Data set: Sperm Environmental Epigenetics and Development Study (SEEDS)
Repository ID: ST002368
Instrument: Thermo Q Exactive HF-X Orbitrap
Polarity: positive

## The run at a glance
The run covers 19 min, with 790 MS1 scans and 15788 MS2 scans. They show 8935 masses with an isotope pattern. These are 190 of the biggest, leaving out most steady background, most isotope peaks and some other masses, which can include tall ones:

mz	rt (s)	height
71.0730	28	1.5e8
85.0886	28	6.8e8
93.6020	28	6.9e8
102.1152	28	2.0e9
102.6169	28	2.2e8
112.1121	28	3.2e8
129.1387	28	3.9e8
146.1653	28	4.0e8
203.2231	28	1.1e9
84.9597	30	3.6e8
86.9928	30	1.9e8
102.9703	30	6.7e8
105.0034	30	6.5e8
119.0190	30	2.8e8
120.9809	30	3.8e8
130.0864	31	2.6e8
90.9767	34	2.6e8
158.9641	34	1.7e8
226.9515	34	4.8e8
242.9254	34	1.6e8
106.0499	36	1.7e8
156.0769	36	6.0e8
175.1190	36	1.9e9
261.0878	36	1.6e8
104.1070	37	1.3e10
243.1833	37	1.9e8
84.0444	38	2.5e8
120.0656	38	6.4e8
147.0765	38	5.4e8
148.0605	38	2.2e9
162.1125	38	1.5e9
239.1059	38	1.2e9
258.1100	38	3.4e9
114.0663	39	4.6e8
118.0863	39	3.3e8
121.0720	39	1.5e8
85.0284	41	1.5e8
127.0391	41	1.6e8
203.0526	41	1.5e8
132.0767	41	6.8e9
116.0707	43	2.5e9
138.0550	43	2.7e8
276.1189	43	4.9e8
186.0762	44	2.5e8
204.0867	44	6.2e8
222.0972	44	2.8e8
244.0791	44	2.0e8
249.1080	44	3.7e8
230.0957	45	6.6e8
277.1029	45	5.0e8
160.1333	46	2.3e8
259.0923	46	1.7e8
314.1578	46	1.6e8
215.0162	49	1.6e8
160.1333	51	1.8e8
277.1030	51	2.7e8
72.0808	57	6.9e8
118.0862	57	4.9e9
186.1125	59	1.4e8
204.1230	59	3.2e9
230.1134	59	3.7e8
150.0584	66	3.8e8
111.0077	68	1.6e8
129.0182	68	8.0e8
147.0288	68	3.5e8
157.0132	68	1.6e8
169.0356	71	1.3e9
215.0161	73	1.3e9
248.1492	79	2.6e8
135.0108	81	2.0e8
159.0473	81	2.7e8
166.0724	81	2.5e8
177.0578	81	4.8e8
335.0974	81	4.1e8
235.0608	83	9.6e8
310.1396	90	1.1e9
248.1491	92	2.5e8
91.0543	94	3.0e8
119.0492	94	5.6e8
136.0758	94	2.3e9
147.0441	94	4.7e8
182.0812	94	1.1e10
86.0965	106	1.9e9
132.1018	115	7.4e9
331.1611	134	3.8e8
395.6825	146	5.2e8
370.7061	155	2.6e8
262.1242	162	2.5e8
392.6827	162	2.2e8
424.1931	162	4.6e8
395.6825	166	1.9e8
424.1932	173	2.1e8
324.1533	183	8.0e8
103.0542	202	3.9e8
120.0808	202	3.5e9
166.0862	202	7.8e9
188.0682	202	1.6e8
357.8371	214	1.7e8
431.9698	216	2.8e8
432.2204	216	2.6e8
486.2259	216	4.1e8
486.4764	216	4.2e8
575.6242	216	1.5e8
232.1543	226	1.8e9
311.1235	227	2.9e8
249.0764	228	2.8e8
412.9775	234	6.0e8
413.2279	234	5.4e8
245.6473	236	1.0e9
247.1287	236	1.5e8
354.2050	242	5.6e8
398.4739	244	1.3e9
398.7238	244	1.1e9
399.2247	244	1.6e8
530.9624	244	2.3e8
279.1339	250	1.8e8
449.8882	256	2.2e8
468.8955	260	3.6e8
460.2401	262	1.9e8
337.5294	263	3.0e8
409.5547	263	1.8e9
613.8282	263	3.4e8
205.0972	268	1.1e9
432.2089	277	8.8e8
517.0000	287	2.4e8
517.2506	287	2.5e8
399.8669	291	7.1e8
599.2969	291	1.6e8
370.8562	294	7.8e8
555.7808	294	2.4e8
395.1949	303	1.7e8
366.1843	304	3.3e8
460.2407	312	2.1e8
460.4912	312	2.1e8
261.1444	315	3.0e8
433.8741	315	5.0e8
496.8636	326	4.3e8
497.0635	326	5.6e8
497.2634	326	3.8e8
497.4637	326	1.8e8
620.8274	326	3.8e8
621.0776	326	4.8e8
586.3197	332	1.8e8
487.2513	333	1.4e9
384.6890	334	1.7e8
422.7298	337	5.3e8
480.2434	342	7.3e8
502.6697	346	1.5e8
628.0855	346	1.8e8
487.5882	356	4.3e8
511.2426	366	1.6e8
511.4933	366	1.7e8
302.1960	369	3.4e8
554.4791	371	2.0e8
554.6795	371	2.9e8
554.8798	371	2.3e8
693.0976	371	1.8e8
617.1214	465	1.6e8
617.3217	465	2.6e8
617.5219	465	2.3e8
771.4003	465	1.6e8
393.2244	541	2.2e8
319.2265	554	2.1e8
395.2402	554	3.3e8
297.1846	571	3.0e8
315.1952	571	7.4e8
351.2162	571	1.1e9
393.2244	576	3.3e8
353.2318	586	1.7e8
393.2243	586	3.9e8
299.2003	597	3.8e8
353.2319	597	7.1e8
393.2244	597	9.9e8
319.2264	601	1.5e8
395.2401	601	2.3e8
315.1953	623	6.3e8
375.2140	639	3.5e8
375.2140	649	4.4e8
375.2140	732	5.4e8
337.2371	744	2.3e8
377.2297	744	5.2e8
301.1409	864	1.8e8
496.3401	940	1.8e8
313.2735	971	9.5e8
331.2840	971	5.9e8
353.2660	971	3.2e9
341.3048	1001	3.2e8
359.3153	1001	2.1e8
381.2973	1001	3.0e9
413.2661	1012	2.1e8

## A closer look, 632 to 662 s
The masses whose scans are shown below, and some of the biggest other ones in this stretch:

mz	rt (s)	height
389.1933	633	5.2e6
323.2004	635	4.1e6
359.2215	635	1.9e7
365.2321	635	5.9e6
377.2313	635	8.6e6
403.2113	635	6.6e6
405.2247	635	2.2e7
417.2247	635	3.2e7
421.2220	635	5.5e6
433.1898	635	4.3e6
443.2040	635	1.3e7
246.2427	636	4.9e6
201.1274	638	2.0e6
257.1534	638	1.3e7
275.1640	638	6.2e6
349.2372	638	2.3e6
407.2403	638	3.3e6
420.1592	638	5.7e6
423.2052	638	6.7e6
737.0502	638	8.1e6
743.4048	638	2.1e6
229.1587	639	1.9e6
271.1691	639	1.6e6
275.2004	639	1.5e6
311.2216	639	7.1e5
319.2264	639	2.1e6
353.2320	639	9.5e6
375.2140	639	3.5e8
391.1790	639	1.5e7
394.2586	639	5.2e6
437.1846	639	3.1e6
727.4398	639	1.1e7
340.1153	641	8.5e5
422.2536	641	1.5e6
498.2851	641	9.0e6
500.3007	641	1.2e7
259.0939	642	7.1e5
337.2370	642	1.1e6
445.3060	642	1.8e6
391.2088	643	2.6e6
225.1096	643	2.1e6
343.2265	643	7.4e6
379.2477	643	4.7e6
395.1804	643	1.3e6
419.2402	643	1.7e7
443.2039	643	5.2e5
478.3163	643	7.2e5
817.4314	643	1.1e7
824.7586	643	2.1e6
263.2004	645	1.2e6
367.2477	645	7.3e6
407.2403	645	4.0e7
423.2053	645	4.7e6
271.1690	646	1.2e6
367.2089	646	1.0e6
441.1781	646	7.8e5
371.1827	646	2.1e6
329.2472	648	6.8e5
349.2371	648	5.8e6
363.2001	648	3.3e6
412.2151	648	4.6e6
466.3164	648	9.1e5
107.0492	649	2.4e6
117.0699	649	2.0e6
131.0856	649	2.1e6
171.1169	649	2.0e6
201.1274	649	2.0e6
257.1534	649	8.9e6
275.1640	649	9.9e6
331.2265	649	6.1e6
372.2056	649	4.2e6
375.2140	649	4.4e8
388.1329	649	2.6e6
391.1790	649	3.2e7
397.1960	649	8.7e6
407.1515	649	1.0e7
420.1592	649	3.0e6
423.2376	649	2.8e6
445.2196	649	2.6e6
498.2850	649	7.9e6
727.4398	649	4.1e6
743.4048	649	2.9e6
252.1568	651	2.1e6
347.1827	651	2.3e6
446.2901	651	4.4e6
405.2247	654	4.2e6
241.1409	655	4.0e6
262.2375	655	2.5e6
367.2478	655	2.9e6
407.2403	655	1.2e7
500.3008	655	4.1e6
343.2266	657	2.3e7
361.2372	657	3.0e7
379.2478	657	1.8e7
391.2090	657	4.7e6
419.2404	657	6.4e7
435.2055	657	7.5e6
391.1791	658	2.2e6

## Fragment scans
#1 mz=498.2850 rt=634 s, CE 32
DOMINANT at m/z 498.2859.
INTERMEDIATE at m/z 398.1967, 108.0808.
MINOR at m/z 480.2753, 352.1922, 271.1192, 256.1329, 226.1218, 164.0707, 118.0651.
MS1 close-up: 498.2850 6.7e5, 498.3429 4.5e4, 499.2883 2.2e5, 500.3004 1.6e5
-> Composition C29H40NO6+; not identified further. Estimated probability 0.98.
Fragment ions: 108.0808 = C7H10N+; 118.0651 = C8H8N+; 164.0707 = C9H10NO2+; 256.1329 = C16H18NO2+; 352.1922 = C22H26NO3+; 398.1967 = C23H28NO5+; 480.2753 = C29H38NO5+ (loss of H2O); 498.2859 = precursor

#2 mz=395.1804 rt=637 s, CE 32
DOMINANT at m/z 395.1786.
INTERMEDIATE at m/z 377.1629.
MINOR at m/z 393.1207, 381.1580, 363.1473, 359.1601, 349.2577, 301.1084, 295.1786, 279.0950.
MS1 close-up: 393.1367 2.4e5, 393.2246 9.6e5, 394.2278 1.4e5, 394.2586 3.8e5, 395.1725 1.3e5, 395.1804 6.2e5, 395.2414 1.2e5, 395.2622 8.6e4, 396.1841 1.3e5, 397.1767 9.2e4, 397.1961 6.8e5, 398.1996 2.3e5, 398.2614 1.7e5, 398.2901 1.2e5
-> Losses from the precursor: 2 H2O to 359.1601.

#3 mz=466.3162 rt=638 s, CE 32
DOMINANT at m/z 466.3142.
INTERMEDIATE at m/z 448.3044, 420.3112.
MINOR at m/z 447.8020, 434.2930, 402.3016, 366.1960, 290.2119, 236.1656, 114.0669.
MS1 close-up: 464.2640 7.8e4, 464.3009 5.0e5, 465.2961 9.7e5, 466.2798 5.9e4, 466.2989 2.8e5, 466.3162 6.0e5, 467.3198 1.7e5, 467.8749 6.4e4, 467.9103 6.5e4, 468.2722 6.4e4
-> Composition C26H44NO6+; not identified further. Estimated probability 0.99.
Fragment ions: 236.1656 = C14H22NO2+; 290.2119 = C18H28NO2+; 402.3016 = C25H40NO3+ (loss of CH2O2 + H2O); 420.3112 = C25H42NO4+ (loss of CH2O2); 466.3142 = precursor

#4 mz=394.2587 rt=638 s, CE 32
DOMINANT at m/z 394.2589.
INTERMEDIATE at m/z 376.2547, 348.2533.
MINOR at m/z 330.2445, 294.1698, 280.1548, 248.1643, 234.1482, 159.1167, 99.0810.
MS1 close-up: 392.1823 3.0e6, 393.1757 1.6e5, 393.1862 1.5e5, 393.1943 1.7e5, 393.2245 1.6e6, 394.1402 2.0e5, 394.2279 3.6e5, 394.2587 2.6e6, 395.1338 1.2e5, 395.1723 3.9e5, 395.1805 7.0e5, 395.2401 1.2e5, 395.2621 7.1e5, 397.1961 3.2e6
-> Composition C22H36NO5+; not identified further. Estimated probability 0.99.
Fragment ions: 99.0810 = C6H11O+; 159.1167 = C12H15+; 234.1482 = C14H20NO2+; 248.1643 = C15H22NO2+; 280.1548 = C15H22NO4+; 294.1698 = C16H24NO4+; 348.2533 = C21H34NO3+ (loss of CH2O2); 394.2589 = precursor

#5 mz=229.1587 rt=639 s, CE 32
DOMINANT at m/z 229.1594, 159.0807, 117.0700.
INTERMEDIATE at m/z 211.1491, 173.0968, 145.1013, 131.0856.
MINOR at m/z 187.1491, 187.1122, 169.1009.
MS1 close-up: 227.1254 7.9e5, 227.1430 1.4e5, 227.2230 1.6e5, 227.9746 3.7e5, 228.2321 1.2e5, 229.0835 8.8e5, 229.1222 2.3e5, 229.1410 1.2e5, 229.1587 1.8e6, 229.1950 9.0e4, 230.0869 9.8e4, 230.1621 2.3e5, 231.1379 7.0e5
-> Composition C16H21O+; not identified further. Estimated probability 0.99.
Fragment ions: 117.0700 = C9H9+; 131.0856 = C10H11+ (loss of C6H10O); 145.1013 = C11H13+ (loss of C5H8O); 159.0807 = C11H11O+ (loss of C5H10); 169.1009 = C13H13+ (loss of C3H8O); 173.0968 = C12H13O+ (loss of C4H8); 187.1122 = C13H15O+ (loss of C3H6); 187.1491 = C14H19+ (loss of C2H2O); 211.1491 = C16H19+ (loss of H2O); 229.1594 = precursor

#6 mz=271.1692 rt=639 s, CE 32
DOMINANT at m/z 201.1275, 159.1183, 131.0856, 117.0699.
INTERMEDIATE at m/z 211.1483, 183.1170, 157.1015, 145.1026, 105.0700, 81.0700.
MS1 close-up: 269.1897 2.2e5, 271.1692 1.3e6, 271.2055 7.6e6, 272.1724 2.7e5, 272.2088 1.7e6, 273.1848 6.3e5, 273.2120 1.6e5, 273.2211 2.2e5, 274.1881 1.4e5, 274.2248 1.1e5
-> Composition C18H23O2+; not identified further. Estimated probability 0.95. The spectrum may be mixed.
Fragment ions: 81.0700 = C6H9+; 105.0700 = C8H9+; 117.0699 = C9H9+; 131.0856 = C10H11+; 157.1015 = C12H13+; 183.1170 = C14H15+ (loss of C4H8O2); 201.1275 = C14H17O+ (loss of C4H6O); 211.1483 = C16H19+ (loss of C2H4O2)

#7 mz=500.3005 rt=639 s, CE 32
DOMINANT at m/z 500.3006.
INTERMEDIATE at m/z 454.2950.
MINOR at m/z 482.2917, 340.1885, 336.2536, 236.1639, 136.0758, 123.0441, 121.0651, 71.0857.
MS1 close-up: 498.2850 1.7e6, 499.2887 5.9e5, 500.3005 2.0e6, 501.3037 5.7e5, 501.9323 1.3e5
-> Composition C29H42NO6+; not identified further. Estimated probability 0.99. Class: Carboxylic acids and derivatives.
Fragment ions: 71.0857 = C5H11+; 121.0651 = C8H9O+; 123.0441 = C7H7O2+; 136.0758 = C8H10NO+; 236.1639 = C14H22NO2+; 336.2536 = C20H34NO3+; 340.1885 = C18H28O6+•; 454.2950 = C28H40NO4+ (loss of CH2O2); 482.2917 = C29H40NO5+ (loss of H2O); 500.3006 = precursor

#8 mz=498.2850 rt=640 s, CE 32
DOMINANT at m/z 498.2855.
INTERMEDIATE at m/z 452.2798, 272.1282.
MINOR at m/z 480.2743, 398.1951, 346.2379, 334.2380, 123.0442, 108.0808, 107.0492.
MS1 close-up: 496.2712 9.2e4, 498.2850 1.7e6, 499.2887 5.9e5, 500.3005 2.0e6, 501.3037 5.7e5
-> Composition C29H40NO6+; not identified further. Estimated probability 0.98.
Fragment ions: 107.0492 = C7H7O+; 108.0808 = C7H10N+; 123.0442 = C7H7O2+; 272.1282 = C16H18NO3+; 334.2380 = C20H32NO3+; 346.2379 = C21H32NO3+; 398.1951 = C23H28NO5+; 452.2798 = C28H38NO4+ (loss of CH2O2); 480.2743 = C29H38NO5+ (loss of H2O); 498.2855 = precursor

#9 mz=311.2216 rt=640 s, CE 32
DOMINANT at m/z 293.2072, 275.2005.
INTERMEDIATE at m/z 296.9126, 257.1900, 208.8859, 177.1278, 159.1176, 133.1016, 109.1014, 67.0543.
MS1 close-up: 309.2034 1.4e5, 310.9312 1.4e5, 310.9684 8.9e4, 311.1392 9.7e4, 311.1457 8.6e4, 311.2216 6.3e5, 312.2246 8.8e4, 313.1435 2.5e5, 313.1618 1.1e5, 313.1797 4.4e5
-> Composition C18H31O4+; not identified further. Estimated probability 0.99.
Fragment ions: 67.0543 = C5H7+; 109.1014 = C8H13+; 133.1016 = C10H13+; 159.1176 = C12H15+; 177.1278 = C12H17O+; 257.1900 = C18H25O+ (loss of 3 H2O); 275.2005 = C18H27O2+ (loss of 2 H2O)

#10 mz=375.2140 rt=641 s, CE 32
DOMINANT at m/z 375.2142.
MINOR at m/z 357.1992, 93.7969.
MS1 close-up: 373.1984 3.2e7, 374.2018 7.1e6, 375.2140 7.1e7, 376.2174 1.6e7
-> Composition C20H32NaO5+; not identified further. This scan alone may not settle the call.

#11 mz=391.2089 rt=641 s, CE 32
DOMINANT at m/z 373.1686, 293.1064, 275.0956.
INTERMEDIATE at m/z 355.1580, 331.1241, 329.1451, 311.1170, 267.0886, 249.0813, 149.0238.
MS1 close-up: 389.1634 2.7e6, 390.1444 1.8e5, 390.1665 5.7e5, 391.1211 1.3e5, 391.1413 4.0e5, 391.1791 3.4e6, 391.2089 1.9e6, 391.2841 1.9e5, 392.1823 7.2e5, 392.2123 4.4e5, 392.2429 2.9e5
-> Tentative composition C20H32NaO6+. This scan alone may not settle the call. The spectrum may be mixed.

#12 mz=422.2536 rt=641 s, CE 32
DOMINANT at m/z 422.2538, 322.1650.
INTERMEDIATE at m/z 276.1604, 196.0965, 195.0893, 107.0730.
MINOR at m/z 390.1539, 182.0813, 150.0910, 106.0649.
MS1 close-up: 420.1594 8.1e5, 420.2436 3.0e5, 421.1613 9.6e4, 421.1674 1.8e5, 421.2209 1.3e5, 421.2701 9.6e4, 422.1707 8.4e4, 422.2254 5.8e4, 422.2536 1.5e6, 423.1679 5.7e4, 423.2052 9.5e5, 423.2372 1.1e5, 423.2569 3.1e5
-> Tentative composition C23H36NO6+. Estimated probability 0.51.
Fragment ions: 106.0649 = C7H8N+; 107.0730 = C7H9N+•; 150.0910 = C9H12NO+; 182.0813 = C9H12NO3+; 195.0893 = C10H13NO3+•; 196.0965 = C10H14NO3+; 276.1604 = C16H22NO3+; 322.1650 = C17H24NO5+; 422.2538 = precursor

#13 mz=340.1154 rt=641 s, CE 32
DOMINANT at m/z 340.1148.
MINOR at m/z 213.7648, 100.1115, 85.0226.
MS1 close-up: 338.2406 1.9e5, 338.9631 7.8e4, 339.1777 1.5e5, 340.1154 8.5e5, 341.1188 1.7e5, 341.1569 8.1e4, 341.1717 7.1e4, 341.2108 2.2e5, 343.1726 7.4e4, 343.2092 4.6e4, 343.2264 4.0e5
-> Tentative composition C17H19NNaO5+. This scan alone may not settle the call.

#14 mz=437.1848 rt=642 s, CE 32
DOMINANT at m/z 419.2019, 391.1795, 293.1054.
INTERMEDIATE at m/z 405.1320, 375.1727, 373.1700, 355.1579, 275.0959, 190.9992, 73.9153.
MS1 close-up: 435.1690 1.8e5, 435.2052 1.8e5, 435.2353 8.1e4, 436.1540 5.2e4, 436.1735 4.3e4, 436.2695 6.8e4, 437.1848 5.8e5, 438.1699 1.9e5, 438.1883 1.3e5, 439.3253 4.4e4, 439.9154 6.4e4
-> Losses from the precursor: CH2O2 to 391.1795, CH2O2 + H2O to 373.1700.

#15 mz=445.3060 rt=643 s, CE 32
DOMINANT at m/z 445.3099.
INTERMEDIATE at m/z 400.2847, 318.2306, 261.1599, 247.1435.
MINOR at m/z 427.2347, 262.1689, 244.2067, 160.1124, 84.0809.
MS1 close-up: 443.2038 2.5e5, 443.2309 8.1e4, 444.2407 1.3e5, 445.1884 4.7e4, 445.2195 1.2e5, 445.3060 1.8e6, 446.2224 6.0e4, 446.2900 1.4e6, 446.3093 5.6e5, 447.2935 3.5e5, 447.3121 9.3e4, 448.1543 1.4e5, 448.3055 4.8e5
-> Losses from the precursor: CH3NO to 400.2847. Tentative formulas, best first: C26H41N2O4+, score 0.65. Top candidate: [M+H]+ of C26H40N2O4. Assuming C26H41N2O4+: peaks explained: 400.2847 C25H38NO3+, 261.1599 C15H21N2O2+, 247.1435 C14H19N2O2+, 244.2067 C17H26N+, 160.1124 C11H14N+, 84.0809 C5H10N+.

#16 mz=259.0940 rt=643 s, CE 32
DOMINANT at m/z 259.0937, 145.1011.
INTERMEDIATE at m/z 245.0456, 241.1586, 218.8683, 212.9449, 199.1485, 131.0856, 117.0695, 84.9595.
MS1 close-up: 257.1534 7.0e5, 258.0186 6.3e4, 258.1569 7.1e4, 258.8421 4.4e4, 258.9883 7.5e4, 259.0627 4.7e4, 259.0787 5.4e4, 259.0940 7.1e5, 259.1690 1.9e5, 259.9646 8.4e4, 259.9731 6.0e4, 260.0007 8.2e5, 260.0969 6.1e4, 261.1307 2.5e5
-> By mass alone: 145.1011 C11H13+, 131.0856 C10H11+, 117.0695 C9H9+.

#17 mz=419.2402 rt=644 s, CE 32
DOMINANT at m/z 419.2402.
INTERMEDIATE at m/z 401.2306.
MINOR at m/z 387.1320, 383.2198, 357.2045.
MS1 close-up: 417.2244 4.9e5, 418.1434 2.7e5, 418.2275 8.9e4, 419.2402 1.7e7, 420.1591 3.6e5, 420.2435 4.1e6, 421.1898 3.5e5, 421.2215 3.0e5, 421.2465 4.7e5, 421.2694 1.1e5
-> Ion C22H36NaO6+, likely [M+Na]+ of C22H36O6; structure open. Estimated probability 0.97.
Fragment ions: 357.2045 = C20H30NaO4+ (loss of C2H6O2); 401.2306 = C22H34NaO5+ (loss of H2O); 419.2402 = precursor
Chance of each structure for C22H36O6 [M+Na]+: CCCCCC1(C=CC2C(O)CC(O)C2CC=CCCCC(=O)O)OCCO1, p=0.11; CC(O)CCC(C)(C)C(O)C=CC1C(O)CC(=O)C1CC=CCCCC(=O)O, p=0.06; 16,16-dimethyl-6-keto Prostaglandin E1, CCCCC(C)(C)C(O)C=CC1C(O)CC(=O)C1CC(=O)CCCCC(=O)O, p=0.05; CCCCCC(O)C=CC1C(O)CC(=O)C1CC=CCCCC(=O)OCCO (in silico), p=0.03; something else, p=0.75

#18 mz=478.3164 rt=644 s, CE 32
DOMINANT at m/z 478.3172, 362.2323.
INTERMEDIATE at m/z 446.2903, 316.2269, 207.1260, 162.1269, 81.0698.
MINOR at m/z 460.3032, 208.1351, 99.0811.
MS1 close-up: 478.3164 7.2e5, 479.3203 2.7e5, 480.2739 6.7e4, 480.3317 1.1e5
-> Tentative composition C27H44NO6+. Estimated probability 0.82.
Fragment ions: 81.0698 = C6H9+; 99.0811 = C6H11O+; 162.1269 = C11H16N+; 207.1260 = C12H17NO2+•; 316.2269 = C20H30NO2+; 362.2323 = C21H32NO4+; 446.2903 = C26H40NO5+ (loss of CH4O); 478.3172 = precursor

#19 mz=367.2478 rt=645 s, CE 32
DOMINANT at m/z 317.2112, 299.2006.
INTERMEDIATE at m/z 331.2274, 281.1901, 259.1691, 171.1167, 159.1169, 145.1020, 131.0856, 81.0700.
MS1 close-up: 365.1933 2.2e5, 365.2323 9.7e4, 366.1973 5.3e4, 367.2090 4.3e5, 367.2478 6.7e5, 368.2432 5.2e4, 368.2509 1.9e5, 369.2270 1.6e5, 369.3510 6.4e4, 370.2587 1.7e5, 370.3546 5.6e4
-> Composition C21H35O5+; not identified further. Estimated probability 1.00.
Fragment ions: 81.0700 = C6H9+; 131.0856 = C10H11+; 145.1020 = C11H13+; 159.1169 = C12H15+; 171.1167 = C13H15+; 281.1901 = C20H25O+; 299.2006 = C20H27O2+; 317.2112 = C20H29O3+; 331.2274 = C21H31O3+ (loss of 2 H2O)

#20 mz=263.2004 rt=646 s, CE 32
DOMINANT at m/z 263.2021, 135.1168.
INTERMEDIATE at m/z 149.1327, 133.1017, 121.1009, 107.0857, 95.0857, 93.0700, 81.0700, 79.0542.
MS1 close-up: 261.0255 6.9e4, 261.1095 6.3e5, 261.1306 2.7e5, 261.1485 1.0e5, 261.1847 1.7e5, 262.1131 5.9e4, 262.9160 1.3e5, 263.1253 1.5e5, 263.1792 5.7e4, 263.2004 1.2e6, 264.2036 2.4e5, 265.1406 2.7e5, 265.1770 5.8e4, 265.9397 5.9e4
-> Composition C17H27O2+; not identified further. Estimated probability 1.00.
Fragment ions: 79.0542 = C6H7+; 81.0700 = C6H9+; 93.0700 = C7H9+; 95.0857 = C7H11+; 107.0857 = C8H11+; 121.1009 = C9H13+; 133.1017 = C10H13+; 135.1168 = C10H15+; 149.1327 = C11H17+; 263.2021 = precursor

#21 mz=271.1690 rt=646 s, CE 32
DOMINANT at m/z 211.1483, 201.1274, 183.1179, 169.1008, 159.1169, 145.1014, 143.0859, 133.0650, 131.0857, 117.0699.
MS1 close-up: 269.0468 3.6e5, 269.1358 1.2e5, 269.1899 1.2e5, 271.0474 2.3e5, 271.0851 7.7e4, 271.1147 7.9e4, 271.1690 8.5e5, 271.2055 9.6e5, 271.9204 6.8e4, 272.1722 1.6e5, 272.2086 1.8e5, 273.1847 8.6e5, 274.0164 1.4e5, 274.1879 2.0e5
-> Composition C18H23O2+; not identified further. Estimated probability 0.95.
Fragment ions: 117.0699 = C9H9+; 131.0857 = C10H11+; 133.0650 = C9H9O+; 143.0859 = C11H11+; 145.1014 = C11H13+; 159.1169 = C12H15+; 169.1008 = C13H13+; 183.1179 = C14H15+ (loss of C4H8O2); 201.1274 = C14H17O+ (loss of C4H6O); 211.1483 = C16H19+ (loss of C2H4O2)

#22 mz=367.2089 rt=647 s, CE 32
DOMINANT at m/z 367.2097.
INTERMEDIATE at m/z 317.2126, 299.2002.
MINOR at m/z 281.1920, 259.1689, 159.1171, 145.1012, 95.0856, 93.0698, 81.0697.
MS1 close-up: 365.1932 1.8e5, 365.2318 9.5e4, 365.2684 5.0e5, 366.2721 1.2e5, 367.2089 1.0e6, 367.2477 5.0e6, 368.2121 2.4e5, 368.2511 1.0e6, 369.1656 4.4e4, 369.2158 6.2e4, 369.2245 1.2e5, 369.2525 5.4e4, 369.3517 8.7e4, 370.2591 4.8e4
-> Tentative composition C18H32NaO6+. The spectrum may be mixed.

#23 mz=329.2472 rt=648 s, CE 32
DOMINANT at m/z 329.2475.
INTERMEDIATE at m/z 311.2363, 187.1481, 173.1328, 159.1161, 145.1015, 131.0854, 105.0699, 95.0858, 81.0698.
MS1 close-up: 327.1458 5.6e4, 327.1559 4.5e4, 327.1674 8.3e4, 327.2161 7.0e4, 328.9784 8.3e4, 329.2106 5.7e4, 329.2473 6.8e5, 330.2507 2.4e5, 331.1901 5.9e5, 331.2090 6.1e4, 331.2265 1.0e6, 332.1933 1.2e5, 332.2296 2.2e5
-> Composition C22H33O2+; not identified further. Estimated probability 1.00.
Fragment ions: 81.0698 = C6H9+; 95.0858 = C7H11+; 105.0699 = C8H9+; 131.0854 = C10H11+; 145.1015 = C11H13+; 159.1161 = C12H15+; 173.1328 = C13H17+; 187.1481 = C14H19+; 311.2363 = C22H31O+ (loss of H2O); 329.2475 = precursor

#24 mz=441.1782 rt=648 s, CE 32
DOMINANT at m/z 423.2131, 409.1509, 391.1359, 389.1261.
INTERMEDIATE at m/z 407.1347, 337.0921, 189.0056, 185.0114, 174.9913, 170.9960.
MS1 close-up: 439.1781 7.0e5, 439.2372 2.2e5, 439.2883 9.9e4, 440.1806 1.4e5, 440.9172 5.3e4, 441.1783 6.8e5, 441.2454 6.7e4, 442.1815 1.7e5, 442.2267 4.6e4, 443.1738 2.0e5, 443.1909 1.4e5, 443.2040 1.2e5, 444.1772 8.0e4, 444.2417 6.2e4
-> Not annotated.

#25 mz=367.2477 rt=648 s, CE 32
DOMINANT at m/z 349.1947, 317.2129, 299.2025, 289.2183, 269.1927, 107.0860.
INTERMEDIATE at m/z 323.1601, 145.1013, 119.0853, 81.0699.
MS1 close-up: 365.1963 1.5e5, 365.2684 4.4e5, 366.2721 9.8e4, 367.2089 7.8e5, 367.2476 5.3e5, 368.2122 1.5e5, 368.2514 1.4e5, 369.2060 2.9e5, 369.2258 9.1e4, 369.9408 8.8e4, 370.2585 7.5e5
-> Tentative composition C21H35O5+. The spectrum may be mixed.

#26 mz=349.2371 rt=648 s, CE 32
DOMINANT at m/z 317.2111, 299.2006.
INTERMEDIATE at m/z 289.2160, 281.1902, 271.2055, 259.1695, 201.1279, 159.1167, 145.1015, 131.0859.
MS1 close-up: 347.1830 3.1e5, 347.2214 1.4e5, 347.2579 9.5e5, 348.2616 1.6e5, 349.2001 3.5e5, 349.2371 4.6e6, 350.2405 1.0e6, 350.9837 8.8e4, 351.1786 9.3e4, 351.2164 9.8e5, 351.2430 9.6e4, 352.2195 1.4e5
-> Composition C21H33O4+; not identified further. Estimated probability 1.00.
Fragment ions: 131.0859 = C10H11+; 145.1015 = C11H13+; 159.1167 = C12H15+; 201.1279 = C14H17O+; 259.1695 = C17H23O2+ (loss of C4H10O2); 271.2055 = C19H27O+ (loss of C2H6O3); 281.1902 = C20H25O+; 289.2160 = C19H29O2+ (loss of C2H4O2); 299.2006 = C20H27O2+; 317.2111 = C20H29O3+ (loss of CH4O)

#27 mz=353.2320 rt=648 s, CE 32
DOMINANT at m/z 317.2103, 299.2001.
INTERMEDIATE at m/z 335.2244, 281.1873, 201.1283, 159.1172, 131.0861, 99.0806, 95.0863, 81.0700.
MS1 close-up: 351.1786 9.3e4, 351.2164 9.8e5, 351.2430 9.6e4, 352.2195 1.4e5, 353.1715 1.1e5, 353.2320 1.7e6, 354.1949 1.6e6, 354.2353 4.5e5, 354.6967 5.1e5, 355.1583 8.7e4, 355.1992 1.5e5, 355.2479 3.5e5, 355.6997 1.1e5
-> Composition C20H33O5+; not identified further. Estimated probability 1.00.
Fragment ions: 81.0700 = C6H9+; 95.0863 = C7H11+; 99.0806 = C6H11O+; 131.0861 = C10H11+; 159.1172 = C12H15+; 299.2001 = C20H27O2+ (loss of 3 H2O); 317.2103 = C20H29O3+ (loss of 2 H2O)

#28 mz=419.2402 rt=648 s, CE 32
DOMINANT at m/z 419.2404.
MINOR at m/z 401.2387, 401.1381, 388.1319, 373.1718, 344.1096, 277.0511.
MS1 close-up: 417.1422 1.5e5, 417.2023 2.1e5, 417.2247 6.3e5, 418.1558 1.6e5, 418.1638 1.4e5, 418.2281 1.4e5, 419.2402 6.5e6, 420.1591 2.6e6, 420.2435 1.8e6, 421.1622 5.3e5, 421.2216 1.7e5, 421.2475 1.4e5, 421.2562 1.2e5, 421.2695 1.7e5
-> Composition C22H36NaO6+; not identified further. This scan alone may not settle the call.

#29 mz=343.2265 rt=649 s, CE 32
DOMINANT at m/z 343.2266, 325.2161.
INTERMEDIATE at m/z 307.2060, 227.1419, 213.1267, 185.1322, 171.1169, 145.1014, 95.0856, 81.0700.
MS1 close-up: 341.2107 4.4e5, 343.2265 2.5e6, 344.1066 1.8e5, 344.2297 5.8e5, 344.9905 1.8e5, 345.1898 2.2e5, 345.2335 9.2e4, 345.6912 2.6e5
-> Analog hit: 3-alpha-7-beta-12-keto | CC(CCC(=O)O)C1CCC2C3C(O)CC4CC(O)CCC4(C)C3CC(=O)C12C | [M+H-2H2O]+ | delta -28.0313 | -C2H4. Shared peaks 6, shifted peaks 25. Ion formula C22H31O3+. The formula is firmer than the structure.
Fragment ions: 95.0856 = C7H11+; 145.1014 = C11H13+; 171.1169 = C13H15+; 185.1322 = C14H17+; 213.1267 = C15H17O+; 307.2060 = C22H27O+ (loss of 2 H2O); 325.2161 = C22H29O2+ (loss of H2O); 343.2266 = precursor

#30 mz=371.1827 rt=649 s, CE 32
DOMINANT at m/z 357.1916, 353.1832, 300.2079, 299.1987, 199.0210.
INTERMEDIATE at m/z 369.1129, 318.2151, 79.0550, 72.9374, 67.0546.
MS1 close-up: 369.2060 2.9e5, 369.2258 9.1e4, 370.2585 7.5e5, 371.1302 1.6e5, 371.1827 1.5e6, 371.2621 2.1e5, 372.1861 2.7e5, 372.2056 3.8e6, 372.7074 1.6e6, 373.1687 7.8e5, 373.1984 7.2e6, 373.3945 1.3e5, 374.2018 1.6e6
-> By mass alone: 67.0546 C5H7+.

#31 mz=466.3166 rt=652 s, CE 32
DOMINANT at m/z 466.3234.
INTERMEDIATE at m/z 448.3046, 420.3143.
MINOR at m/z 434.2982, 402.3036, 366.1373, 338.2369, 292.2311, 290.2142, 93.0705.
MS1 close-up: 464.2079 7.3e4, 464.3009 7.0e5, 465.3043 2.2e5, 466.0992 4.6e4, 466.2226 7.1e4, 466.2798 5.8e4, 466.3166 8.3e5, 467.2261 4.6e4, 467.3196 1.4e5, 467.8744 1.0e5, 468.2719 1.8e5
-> By mass alone: 93.0705 C7H9+.

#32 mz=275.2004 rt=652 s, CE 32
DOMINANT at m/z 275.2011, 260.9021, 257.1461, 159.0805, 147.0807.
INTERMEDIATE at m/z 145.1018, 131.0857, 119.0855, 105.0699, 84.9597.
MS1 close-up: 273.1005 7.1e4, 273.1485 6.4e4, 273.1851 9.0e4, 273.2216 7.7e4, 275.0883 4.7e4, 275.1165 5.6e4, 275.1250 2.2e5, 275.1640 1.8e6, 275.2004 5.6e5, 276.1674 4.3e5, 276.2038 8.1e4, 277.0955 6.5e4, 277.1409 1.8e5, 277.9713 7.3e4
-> Composition C18H27O2+; not identified further. Estimated probability 1.00.
Fragment ions: 105.0699 = C8H9+; 119.0855 = C9H11+; 131.0857 = C10H11+; 145.1018 = C11H13+; 147.0807 = C10H11O+; 159.0805 = C11H11O+; 275.2011 = precursor

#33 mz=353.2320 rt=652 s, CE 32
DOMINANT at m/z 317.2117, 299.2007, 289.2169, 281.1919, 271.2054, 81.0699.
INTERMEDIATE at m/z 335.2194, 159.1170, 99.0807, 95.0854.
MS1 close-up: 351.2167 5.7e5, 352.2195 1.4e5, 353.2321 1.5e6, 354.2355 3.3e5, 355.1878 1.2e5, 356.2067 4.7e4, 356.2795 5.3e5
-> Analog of 13,14-dihydro-15-keto Prostaglandin E1 (CCCCCC(=O)CCC1C(O)CC(=O)C1CCCCCCC(=O)O); mass difference -2.0157, -H2. 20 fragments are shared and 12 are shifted. Likely C20H32O5, observed as [M+H]+. Treat the relationship as a lead only.
Fragment ions: 81.0699 = C6H9+; 99.0807 = C6H11O+; 159.1170 = C12H15+; 271.2054 = C19H27O+; 289.2169 = C19H29O2+ (loss of CH2O2 + H2O); 299.2007 = C20H27O2+ (loss of 3 H2O); 317.2117 = C20H29O3+ (loss of 2 H2O)

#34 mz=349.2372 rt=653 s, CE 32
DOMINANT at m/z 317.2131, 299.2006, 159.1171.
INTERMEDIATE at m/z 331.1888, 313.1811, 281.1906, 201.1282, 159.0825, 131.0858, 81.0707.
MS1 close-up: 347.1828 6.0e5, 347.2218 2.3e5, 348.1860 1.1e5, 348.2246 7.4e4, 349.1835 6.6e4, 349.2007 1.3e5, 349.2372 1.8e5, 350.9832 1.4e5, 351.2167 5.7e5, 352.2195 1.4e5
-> Composition C21H33O4+; not identified further. Estimated probability 1.00.
Fragment ions: 81.0707 = C6H9+; 131.0858 = C10H11+; 159.1171 = C12H15+; 201.1282 = C14H17O+; 281.1906 = C20H25O+; 299.2006 = C20H27O2+

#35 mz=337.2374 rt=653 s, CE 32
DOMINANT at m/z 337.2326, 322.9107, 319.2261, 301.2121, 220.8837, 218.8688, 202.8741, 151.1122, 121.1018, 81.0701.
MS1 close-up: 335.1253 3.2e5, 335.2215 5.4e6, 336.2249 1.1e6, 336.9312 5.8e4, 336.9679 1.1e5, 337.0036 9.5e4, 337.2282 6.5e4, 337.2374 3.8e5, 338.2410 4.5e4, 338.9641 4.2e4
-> Losses from the precursor: H2O to 319.2261. By mass alone: 151.1122 C10H15O+, 121.1018 C9H13+, 81.0701 C6H9+.

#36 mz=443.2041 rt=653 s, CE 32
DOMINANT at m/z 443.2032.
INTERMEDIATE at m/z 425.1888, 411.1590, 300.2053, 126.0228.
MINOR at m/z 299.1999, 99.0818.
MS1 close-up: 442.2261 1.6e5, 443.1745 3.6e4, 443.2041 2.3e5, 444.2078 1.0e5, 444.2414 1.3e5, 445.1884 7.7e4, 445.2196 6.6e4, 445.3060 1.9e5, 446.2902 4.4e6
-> Tentative composition C23H32NaO7+. Another ion of the same compound would help confirm this.

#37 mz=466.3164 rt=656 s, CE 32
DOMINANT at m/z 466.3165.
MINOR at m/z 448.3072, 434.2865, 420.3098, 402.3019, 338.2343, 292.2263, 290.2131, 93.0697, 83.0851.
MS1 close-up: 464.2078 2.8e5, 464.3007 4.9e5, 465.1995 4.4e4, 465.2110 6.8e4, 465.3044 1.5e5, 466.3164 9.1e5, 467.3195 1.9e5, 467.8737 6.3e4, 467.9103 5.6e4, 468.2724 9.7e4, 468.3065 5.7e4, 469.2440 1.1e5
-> Composition C26H44NO6+; not identified further. Estimated probability 0.96.
Fragment ions: 83.0851 = C6H11+; 93.0697 = C7H9+; 292.2263 = C18H30NO2+; 402.3019 = C25H40NO3+ (loss of CH2O2 + H2O); 420.3098 = C25H42NO4+ (loss of CH2O2); 448.3072 = C26H42NO5+ (loss of H2O); 466.3165 = precursor

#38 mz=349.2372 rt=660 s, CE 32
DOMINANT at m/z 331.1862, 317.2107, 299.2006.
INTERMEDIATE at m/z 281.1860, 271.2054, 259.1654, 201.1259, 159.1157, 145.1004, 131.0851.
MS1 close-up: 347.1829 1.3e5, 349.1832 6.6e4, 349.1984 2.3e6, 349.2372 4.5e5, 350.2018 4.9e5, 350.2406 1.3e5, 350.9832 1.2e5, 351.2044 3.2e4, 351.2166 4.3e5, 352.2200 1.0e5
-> Composition C21H33O4+; not identified further. This scan alone may not settle the call. Estimated probability 0.94. The spectrum may be mixed.
Fragment ions: 131.0851 = C10H11+; 145.1004 = C11H13+; 271.2054 = C19H27O+ (loss of C2H6O3); 299.2006 = C20H27O2+; 317.2107 = C20H29O3+ (loss of CH4O)

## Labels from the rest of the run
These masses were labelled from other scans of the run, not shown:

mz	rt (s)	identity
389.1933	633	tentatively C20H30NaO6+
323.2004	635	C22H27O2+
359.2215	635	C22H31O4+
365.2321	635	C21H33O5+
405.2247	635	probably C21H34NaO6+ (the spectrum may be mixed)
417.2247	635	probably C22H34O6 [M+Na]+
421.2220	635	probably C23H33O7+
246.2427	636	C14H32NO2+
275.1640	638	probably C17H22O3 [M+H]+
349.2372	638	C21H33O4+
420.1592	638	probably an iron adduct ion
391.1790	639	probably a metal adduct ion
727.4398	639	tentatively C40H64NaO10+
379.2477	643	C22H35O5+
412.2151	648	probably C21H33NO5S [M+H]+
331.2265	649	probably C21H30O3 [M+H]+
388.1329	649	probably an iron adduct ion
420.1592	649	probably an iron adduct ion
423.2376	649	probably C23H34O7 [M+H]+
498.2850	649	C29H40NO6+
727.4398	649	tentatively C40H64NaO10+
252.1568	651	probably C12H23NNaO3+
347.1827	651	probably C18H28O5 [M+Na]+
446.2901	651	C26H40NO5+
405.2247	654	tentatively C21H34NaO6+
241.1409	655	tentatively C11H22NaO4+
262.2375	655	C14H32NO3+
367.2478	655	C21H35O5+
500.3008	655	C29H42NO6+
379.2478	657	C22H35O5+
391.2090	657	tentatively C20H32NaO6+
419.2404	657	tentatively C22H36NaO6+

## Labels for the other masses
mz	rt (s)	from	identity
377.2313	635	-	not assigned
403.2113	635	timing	probably [M+H-H2O]+ of the molecule that gives 421.2220 (C23H32O7)
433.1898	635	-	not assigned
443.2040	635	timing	probably [M+Na]+ of the molecule that gives 421.2220 (C23H32O7)
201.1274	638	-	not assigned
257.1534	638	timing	probably [M+H-H2O]+ of the molecule that gives 275.1640 (C17H22O3)
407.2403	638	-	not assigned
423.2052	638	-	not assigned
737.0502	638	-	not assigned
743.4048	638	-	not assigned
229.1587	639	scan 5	C16H21O+
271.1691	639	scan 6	C18H23O2+ (the spectrum may be mixed)
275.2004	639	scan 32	C18H27O2+
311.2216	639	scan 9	C18H31O4+
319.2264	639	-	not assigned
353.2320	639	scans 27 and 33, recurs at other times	probably C20H32O5 [M+H]+ (perhaps background, or a peak's tail)
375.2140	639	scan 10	probably C20H32NaO5+
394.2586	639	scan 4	C22H36NO5+
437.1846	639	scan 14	not assigned
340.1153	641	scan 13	tentatively C17H19NNaO5+
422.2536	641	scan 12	tentatively C23H36NO6+
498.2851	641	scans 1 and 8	C29H40NO6+
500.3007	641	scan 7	C29H42NO6+
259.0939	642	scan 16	not assigned
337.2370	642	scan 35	not assigned
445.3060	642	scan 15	not assigned
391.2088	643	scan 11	tentatively C20H32NaO6+ (the spectrum may be mixed)
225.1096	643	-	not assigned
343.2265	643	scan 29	C22H31O3+
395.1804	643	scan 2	not assigned
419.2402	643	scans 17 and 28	probably C22H36O6 [M+Na]+
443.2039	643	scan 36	tentatively C23H32NaO7+
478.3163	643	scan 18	tentatively C27H44NO6+
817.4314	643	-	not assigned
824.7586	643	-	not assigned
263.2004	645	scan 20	C17H27O2+
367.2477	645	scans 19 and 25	C21H35O5+
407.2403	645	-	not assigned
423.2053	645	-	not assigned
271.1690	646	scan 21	C18H23O2+
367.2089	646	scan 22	tentatively C18H32NaO6+ (the spectrum may be mixed)
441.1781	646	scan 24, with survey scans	probably an isotope peak of 439.1779
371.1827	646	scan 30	not assigned
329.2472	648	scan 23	C22H33O2+
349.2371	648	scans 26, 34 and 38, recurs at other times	C21H33O4+ (perhaps background, or a peak's tail)
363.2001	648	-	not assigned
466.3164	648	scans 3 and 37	C26H44NO6+
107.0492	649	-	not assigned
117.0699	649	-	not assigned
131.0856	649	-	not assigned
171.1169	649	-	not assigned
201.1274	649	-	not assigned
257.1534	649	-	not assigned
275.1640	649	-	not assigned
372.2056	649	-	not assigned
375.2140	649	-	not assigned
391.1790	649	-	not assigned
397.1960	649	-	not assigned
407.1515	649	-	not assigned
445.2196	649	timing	probably [M+Na]+ of the molecule that gives 423.2376 (C23H34O7)
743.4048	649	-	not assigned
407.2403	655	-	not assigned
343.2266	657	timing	probably [M+H-2H2O]+ of the molecule that gives 379.2478 (C22H34O5)
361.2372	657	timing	probably [M+H-H2O]+ of the molecule that gives 379.2478 (C22H34O5)
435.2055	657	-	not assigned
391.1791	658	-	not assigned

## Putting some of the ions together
- At 635 s, 3 masses probably come from one molecule, C23H32O7: 421.2220 [M+H]+, 443.2040 [M+Na]+ and 403.2113 [M+H-H2O]+.
- At 638 s, 2 masses probably come from one molecule, C17H22O3: 275.1640 [M+H]+ and 257.1534 [M+H-H2O]+.
- At 649 s, 2 masses probably come from one molecule, C23H34O7: 423.2376 [M+H]+ and 445.2196 [M+Na]+.
- At 657 s, 3 masses probably come from one molecule, C22H34O5: 379.2478 [M+H]+, 361.2372 [M+H-H2O]+ and 343.2266 [M+H-2H2O]+.